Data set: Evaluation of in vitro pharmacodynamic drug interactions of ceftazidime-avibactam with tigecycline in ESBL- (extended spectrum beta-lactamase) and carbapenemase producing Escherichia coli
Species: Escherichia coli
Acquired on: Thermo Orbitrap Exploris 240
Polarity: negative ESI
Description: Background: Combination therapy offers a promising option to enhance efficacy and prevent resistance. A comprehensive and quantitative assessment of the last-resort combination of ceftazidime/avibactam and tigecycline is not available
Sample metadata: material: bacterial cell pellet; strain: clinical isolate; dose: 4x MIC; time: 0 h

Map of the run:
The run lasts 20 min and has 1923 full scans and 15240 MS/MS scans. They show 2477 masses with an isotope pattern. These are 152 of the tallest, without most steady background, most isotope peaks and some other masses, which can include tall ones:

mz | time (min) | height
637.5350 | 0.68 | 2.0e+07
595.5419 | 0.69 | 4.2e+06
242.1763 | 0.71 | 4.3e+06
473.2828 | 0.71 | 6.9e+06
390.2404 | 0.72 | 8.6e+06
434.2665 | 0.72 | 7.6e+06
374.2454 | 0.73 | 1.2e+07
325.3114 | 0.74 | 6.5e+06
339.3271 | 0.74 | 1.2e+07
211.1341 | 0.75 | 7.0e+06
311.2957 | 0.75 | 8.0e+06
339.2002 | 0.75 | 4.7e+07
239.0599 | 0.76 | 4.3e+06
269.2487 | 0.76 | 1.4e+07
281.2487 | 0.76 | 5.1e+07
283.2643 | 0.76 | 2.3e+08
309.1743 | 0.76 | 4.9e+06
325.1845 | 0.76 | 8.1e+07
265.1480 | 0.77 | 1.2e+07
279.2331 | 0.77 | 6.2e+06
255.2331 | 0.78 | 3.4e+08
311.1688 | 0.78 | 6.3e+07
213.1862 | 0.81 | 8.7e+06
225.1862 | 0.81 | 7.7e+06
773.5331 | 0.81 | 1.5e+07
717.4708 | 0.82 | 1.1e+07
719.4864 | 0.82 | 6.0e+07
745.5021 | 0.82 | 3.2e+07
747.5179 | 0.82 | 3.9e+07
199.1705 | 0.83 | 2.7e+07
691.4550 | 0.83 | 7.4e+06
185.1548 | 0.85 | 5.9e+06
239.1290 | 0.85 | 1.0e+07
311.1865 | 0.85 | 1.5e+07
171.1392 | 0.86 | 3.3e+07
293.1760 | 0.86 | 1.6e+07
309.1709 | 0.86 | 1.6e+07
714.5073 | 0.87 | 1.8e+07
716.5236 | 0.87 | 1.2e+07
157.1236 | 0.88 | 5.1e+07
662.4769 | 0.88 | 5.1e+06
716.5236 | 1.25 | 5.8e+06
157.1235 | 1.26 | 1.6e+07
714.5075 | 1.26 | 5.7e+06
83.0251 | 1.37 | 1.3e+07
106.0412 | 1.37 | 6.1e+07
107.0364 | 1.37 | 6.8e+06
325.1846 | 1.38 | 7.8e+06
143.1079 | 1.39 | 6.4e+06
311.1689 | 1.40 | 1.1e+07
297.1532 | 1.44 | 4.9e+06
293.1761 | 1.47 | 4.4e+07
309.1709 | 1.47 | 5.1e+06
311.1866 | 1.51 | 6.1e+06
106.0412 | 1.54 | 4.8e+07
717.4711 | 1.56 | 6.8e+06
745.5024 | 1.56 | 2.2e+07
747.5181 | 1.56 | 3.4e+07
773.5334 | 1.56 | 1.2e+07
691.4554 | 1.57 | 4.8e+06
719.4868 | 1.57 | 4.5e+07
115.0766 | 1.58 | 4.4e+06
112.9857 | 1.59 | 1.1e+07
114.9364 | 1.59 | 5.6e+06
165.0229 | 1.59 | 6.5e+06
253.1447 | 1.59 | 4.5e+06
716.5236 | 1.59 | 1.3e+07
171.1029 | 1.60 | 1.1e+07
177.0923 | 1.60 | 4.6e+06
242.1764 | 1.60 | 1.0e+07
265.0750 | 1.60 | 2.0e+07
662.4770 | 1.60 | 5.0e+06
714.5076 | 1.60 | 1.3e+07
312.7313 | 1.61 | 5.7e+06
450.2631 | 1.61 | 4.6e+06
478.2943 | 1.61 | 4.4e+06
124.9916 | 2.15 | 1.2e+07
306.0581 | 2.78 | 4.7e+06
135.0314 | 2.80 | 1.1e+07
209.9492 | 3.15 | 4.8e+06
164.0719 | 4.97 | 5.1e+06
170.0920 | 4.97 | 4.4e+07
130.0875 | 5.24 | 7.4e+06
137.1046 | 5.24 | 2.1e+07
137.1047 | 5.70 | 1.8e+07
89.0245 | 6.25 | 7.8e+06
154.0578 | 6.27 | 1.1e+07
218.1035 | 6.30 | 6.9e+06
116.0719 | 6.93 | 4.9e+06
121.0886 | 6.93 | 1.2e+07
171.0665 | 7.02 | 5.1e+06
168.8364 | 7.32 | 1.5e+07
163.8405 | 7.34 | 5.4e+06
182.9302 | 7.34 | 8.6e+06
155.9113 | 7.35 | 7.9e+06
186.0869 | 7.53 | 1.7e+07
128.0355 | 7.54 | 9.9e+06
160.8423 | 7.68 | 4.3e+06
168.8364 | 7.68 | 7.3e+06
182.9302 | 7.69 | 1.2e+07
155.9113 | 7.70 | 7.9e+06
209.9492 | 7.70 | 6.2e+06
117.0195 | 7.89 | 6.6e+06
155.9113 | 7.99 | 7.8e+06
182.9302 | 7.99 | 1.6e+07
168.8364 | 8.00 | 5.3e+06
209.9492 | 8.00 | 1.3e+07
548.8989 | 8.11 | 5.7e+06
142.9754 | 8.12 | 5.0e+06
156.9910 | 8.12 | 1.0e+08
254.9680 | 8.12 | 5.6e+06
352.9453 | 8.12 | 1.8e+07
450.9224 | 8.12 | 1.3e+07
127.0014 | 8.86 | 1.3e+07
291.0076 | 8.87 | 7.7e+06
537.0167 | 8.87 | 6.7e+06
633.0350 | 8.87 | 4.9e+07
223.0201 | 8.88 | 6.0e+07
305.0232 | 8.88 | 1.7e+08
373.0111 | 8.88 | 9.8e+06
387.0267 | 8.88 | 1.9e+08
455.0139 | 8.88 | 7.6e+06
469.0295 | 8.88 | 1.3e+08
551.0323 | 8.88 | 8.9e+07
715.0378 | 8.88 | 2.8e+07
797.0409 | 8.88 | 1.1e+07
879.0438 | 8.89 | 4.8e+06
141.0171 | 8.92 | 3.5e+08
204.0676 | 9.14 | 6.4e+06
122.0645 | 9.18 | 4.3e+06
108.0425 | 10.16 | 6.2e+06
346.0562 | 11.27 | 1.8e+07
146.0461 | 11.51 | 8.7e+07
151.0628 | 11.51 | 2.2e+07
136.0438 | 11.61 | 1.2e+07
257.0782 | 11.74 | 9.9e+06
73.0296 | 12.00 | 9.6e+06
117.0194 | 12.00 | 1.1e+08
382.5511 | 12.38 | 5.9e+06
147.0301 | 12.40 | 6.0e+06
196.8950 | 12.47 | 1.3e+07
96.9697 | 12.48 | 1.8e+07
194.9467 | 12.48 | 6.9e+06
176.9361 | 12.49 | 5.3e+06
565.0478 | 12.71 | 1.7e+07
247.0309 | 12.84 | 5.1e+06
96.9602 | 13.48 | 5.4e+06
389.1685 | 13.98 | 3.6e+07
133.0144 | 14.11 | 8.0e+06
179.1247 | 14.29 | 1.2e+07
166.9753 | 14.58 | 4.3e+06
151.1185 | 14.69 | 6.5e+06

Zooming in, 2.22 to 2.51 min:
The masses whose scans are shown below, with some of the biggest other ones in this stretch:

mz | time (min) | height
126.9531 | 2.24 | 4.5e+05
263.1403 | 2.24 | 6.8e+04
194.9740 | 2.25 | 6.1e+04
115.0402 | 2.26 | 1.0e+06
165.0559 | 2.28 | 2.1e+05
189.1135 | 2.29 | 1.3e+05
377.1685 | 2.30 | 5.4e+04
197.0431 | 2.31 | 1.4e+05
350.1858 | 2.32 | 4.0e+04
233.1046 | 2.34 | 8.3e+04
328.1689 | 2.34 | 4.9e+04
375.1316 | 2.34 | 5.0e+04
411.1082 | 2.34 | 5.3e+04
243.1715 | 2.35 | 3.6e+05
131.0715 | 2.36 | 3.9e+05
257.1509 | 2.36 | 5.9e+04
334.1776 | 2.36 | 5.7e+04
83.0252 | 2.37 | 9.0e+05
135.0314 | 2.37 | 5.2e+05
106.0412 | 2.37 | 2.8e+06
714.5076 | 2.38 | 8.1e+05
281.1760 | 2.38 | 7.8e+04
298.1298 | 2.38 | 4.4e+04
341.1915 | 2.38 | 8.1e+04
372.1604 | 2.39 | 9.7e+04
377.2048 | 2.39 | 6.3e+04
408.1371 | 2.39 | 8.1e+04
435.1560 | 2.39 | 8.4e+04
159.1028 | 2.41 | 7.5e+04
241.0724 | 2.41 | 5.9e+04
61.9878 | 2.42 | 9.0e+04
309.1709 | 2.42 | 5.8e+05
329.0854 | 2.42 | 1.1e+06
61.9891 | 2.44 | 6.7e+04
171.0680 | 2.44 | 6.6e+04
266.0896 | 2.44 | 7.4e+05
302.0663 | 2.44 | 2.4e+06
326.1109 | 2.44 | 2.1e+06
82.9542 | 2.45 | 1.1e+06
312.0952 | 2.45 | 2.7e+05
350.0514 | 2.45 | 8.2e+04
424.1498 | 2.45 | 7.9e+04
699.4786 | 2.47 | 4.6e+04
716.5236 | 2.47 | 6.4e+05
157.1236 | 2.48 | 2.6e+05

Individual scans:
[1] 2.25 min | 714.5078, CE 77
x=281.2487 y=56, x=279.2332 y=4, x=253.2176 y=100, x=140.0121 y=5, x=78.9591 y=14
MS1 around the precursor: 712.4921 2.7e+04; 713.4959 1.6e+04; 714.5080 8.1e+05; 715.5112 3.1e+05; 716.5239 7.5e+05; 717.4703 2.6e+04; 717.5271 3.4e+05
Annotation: Fragments are those of a phosphatidylethanolamine. Mass fits PE 16:1_18:1, C39H74NO8P, as [M-H]-.
Fragment ions:
- 281.2487 C18H33O2-
- 279.2332 C18H31O2-
- 253.2176 C16H29O2-
- 140.0121 C2H7NO4P-
- 78.9591 O3P-

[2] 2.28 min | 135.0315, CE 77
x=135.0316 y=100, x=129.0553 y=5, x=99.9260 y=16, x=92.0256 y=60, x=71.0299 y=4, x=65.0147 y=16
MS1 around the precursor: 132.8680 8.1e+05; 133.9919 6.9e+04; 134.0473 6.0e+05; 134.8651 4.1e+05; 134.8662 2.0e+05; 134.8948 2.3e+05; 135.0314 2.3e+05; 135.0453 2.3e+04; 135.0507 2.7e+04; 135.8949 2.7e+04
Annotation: The ion is C5H3N4O-. Estimated probability 1.00.
Fragment ions:
- 135.0316 C5H3N4O- (precursor)
- 92.0256 C4H2N3- (loss of HNCO)
- 65.0147 C3HN2- (loss of C2H2N2O)

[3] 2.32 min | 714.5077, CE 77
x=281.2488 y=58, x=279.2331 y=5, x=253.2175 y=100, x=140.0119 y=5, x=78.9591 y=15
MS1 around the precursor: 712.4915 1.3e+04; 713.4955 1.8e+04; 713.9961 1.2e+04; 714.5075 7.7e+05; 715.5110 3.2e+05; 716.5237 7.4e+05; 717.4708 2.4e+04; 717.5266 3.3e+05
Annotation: Fragments are those of a phosphatidylethanolamine. Mass fits PE 16:1_18:1, C39H74NO8P, as [M-H]-.
Fragment ions:
- 281.2488 C18H33O2-
- 279.2331 C18H31O2-
- 253.2175 C16H29O2-
- 140.0119 C2H7NO4P-
- 78.9591 O3P-

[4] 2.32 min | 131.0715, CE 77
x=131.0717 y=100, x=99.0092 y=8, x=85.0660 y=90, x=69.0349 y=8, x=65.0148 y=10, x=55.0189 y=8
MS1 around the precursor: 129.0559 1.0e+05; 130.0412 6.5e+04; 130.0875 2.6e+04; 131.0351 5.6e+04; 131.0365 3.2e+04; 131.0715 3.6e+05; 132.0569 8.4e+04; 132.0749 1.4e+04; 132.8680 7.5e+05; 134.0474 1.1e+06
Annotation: The ion is C6H11O3-. Estimated probability 1.00. Likely class: Fatty Acyls.
Fragment ions:
- 131.0717 C6H11O3- (precursor)
- 85.0660 C5H9O- (loss of CH2O2)
- 69.0349 C4H5O- (loss of C2H6O2)
- 55.0189 C3H3O- (loss of C3H8O2)

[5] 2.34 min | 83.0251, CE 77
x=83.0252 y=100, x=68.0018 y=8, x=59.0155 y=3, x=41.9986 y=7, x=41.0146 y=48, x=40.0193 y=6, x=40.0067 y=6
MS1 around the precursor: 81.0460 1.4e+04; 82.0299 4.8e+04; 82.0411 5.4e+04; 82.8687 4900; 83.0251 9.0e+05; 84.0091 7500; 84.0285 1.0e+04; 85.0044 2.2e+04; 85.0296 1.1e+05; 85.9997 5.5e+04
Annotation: Likely formula C3H4N2O ([M-H]-, ion C3H3N2O-). Estimated probability 0.98.
Ranked candidates for C3H4N2O [M-H]-:
- N-cyanoacetamide, CC(=O)NC#N: 25%
- other: 75%
Fragment ions:
- 83.0252 C3H3N2O- (precursor)
- 68.0018 C2N2O-•
- 41.9986 CNO- (loss of C2H3N)
- 40.0193 C2H2N- (loss of HNCO)

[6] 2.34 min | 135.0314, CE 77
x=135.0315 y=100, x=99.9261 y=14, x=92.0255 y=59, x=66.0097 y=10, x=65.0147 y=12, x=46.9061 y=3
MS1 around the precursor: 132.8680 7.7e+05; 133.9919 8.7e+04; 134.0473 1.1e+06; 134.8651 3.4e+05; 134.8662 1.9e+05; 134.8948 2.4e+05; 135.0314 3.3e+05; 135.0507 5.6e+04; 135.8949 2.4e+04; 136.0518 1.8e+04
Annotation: The ion is C5H3N4O-. Estimated probability 1.00.
Fragment ions:
- 135.0315 C5H3N4O- (precursor)
- 92.0255 C4H2N3- (loss of HNCO)
- 65.0147 C3HN2- (loss of C2H2N2O)

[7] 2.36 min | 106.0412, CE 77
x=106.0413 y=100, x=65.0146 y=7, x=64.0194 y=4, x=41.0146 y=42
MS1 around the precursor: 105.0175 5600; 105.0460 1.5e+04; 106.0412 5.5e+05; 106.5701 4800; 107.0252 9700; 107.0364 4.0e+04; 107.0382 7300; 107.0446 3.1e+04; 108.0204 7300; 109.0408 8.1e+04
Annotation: The ion is C5H4N3-. Possibly formed in the source. Estimated probability 1.00.
Fragment ions:
- 106.0413 C5H4N3- (precursor)
- 65.0146 C3HN2- (loss of C2H3N)
- 64.0194 C4H2N- (loss of CH2N2)

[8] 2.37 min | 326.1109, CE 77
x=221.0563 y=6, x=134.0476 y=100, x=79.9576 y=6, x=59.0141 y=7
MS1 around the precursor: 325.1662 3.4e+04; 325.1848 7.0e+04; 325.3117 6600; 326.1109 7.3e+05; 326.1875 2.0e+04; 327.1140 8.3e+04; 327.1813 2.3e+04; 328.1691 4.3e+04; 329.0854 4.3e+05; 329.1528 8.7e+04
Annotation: The ion is C12H16N5O6-. Estimated probability 0.99.
Ranked candidates:
- Adenosine, Nc1ncnc2c1ncn2C1OC(CO)C(O)C1O as [M+CH3COO]-: 10%
- 3'-O-Methyladenosine, COC1C(CO)OC(n2cnc3c(N)ncnc32)C1O as [M+HCOO]-: 4%
- Nc1ncnc2c1ncn2C1OC(CO)C(O)C(O)C(O)C1O as [M-H]-: 4%
- other: 82%
Fragment ions:
- 221.0563 C10H9N2O4-
- 134.0476 C5H4N5-
- 59.0141 C2H3O2-

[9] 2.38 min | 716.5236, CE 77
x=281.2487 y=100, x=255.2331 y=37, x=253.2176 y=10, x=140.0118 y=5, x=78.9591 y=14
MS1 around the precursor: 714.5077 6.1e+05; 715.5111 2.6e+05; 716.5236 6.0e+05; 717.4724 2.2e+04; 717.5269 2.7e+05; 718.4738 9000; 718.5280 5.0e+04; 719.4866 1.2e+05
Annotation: phosphatidylethanolamine; PE 16:0_18:1; C39H76NO8P; [M-H]-.
Fragment ions:
- 281.2487 C18H33O2-
- 255.2331 C16H31O2-
- 253.2176 C16H29O2-
- 140.0118 C2H7NO4P-
- 78.9591 O3P-

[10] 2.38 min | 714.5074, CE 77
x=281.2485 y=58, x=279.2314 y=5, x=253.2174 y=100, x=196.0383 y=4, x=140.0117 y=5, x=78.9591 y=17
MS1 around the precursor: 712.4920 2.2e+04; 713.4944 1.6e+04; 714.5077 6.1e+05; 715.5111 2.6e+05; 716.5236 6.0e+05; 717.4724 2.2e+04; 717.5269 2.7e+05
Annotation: The fragments point to phosphatidylethanolamine: PE 16:1_18:1, C39H74NO8P, [M-H]-.
Fragment ions:
- 281.2485 C18H33O2-
- 253.2174 C16H29O2-
- 196.0383 C5H11NO5P-
- 140.0117 C2H7NO4P-
- 78.9591 O3P-

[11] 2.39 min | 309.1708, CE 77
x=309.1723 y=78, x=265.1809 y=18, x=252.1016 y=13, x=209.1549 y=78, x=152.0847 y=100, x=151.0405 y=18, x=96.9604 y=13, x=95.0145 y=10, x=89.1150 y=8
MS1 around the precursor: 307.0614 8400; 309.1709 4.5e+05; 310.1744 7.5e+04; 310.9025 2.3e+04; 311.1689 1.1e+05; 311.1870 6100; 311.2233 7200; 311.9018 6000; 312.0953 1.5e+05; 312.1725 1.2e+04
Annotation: Likely formula C17H26O5 ([M-H]-, ion C17H25O5-). Estimated probability 0.94.
Fragment ions:
- 309.1723 C17H25O5- (precursor)
- 265.1809 C16H25O3- (loss of CO2)
- 252.1016 C13H16O5-•
- 209.1549 C13H21O2-
- 152.0847 C9H12O2-•
- 151.0405 C8H7O3-
- 95.0145 C5H3O2-

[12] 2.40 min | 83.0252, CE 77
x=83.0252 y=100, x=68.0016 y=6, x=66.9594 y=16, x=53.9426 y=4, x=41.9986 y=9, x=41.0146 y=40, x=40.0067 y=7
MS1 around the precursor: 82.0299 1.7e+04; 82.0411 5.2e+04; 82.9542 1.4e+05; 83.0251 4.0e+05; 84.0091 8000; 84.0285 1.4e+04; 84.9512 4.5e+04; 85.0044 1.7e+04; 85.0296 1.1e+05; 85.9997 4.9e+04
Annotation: Likely formula C3H4N2O ([M-H]-, ion C3H3N2O-). Estimated probability 0.98.
Ranked candidates for C3H4N2O [M-H]-:
- N-cyanoacetamide, CC(=O)NC#N: 24%
- other: 76%
Fragment ions:
- 83.0252 C3H3N2O- (precursor)
- 68.0016 C2N2O-•
- 41.9986 CNO- (loss of C2H3N)

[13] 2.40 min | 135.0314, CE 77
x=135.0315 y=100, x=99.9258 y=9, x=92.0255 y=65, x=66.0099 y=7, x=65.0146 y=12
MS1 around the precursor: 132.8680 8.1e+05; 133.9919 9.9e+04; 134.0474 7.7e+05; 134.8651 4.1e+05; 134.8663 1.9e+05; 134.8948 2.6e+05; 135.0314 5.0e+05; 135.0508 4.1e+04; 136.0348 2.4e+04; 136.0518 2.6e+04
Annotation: The ion is C5H3N4O-. Estimated probability 1.00.
Fragment ions:
- 135.0315 C5H3N4O- (precursor)
- 92.0255 C4H2N3- (loss of HNCO)
- 65.0146 C3HN2- (loss of C2H2N2O)

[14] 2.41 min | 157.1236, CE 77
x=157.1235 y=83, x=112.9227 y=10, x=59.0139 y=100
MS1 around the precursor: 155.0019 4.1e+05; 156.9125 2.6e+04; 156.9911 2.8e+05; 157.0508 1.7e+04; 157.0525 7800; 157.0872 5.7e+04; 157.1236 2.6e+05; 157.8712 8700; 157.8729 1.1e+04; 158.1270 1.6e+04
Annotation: Likely formula C9H18O2 ([M-H]-, ion C9H17O2-). Estimated probability 0.98.
Ranked candidates for C9H18O2 [M-H]-:
- 3-ethyl-3,4-dimethylpentanoic acid, CCC(C)(CC(=O)O)C(C)C: 4%
- 3,5,5-trimethyl-hexanoic acid, CC(CC(=O)O)CC(C)(C)C: 4%
- Heptyl acetate, CCCCCCCOC(C)=O: 4%
- other: 88%
Fragment ions:
- 157.1235 C9H17O2- (precursor)
- 59.0139 C2H3O2- (loss of C7H14)

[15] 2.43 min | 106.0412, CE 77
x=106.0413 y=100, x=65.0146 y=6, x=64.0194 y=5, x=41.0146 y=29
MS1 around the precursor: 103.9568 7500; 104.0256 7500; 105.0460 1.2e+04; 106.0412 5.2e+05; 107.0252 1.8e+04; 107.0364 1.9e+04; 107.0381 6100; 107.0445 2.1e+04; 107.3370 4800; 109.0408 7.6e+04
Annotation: The ion is C5H4N3-. Possibly formed in the source. Estimated probability 1.00.
Fragment ions:
- 106.0413 C5H4N3- (precursor)
- 65.0146 C3HN2- (loss of C2H3N)
- 64.0194 C4H2N- (loss of CH2N2)

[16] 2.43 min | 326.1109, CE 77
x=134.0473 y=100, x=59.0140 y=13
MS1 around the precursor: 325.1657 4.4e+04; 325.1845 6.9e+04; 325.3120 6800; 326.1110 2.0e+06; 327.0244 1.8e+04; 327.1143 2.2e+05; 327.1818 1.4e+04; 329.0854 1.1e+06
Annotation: The ion is C12H16N5O6-. Estimated probability 0.99.
Ranked candidates:
- Adenosine, Nc1ncnc2c1ncn2C1OC(CO)C(O)C1O as [M+CH3COO]-: 16%
- Nc1ncnc2c1ncn2C1OC(CO)C(O)C(O)C(O)C1O as [M-H]-: 5%
- 3'-O-Methyladenosine, COC1C(CO)OC(n2cnc3c(N)ncnc32)C1O as [M+HCOO]-: 4%
- CC(O)C1OC(n2cnc3c(N)ncnc32)C(O)C1O as [M+HCOO]-: 4%
- other: 71%
Fragment ions:
- 134.0473 C5H4N5-
- 59.0140 C2H3O2-

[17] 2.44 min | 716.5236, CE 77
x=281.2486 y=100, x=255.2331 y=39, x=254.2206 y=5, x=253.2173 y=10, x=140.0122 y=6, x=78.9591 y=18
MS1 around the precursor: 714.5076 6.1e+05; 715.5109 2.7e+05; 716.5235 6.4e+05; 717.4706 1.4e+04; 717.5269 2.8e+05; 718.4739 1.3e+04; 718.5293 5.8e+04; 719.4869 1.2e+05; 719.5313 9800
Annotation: phosphatidylethanolamine; PE 16:0_18:1; C39H76NO8P; [M-H]-.
Fragment ions:
- 281.2486 C18H33O2-
- 255.2331 C16H31O2-
- 253.2173 C16H29O2-
- 140.0122 C2H7NO4P-
- 78.9591 O3P-

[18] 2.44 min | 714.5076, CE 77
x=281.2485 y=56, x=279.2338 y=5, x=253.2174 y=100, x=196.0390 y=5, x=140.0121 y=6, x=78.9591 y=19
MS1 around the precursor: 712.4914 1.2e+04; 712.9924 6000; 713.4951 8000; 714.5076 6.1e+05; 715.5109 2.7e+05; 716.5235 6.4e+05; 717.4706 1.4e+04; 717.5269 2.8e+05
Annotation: [M-H]- of PE 16:1_18:1, C39H74NO8P (rule-based lipid annotation).
Fragment ions:
- 281.2485 C18H33O2-
- 279.2338 C18H31O2-
- 253.2174 C16H29O2-
- 196.0390 C5H11NO5P-
- 140.0121 C2H7NO4P-
- 78.9591 O3P-

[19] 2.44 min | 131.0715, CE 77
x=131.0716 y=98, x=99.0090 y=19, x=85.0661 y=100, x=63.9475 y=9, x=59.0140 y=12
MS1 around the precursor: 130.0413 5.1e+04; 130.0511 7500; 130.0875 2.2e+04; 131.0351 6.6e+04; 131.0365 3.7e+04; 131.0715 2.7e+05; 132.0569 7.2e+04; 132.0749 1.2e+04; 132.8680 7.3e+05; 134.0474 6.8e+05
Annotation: The ion is C6H11O3-. Estimated probability 1.00.
Fragment ions:
- 131.0716 C6H11O3- (precursor)
- 85.0661 C5H9O- (loss of CH2O2)
- 59.0140 C2H3O2- (loss of C4H8O)

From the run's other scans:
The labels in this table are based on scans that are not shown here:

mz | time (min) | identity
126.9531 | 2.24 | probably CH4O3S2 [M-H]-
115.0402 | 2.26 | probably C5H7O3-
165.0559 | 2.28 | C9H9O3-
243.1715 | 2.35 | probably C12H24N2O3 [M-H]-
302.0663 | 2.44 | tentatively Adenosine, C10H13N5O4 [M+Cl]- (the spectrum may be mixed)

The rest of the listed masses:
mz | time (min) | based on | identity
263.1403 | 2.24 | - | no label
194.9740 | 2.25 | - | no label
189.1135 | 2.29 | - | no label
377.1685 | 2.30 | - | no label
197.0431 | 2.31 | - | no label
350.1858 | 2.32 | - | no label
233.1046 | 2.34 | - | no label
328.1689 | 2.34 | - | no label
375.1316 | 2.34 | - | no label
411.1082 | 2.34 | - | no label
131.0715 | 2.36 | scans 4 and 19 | C6H11O3-
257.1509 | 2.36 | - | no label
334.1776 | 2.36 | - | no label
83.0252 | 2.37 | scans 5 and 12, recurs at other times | probably C3H4N2O [M-H]- (perhaps background, or a peak's tail)
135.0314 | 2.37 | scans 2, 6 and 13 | C5H3N4O-
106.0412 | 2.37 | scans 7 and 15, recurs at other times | C5H4N3- (perhaps background, or a peak's tail)
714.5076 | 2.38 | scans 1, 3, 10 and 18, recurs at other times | PE 16:1_18:1, C39H74NO8P [M-H]- (perhaps background, or a peak's tail)
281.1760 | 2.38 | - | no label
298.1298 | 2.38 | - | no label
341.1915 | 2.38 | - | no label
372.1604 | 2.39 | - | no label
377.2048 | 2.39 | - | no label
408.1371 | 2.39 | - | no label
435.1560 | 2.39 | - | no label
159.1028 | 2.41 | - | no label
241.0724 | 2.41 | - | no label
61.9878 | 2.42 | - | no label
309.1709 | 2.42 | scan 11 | probably C17H26O5 [M-H]-
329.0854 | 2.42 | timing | probably [M+NO3]- of the molecule that gives 302.0663 (tentatively Adenosine)
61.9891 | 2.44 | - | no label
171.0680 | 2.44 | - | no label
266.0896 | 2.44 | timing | probably [M-H]- of the molecule that gives 302.0663 (tentatively Adenosine)
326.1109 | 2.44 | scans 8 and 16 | C12H16N5O6-
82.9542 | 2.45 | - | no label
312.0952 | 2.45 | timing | probably [M+HCOO]- of the molecule that gives 302.0663 (tentatively Adenosine)
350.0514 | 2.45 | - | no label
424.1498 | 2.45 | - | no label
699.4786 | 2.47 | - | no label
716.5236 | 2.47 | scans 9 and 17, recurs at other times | PE 16:0_18:1, C39H76NO8P [M-H]- (perhaps background, or a peak's tail)
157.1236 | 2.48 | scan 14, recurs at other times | probably C9H18O2 [M-H]- (perhaps background, or a peak's tail)

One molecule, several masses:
- At 2.44 min, 4 masses probably come from one molecule, tentatively Adenosine (C10H13N5O4): 302.0663 [M+Cl]-, 266.0896 [M-H]-, 312.0952 [M+HCOO]- and 329.0854 [M+NO3]-.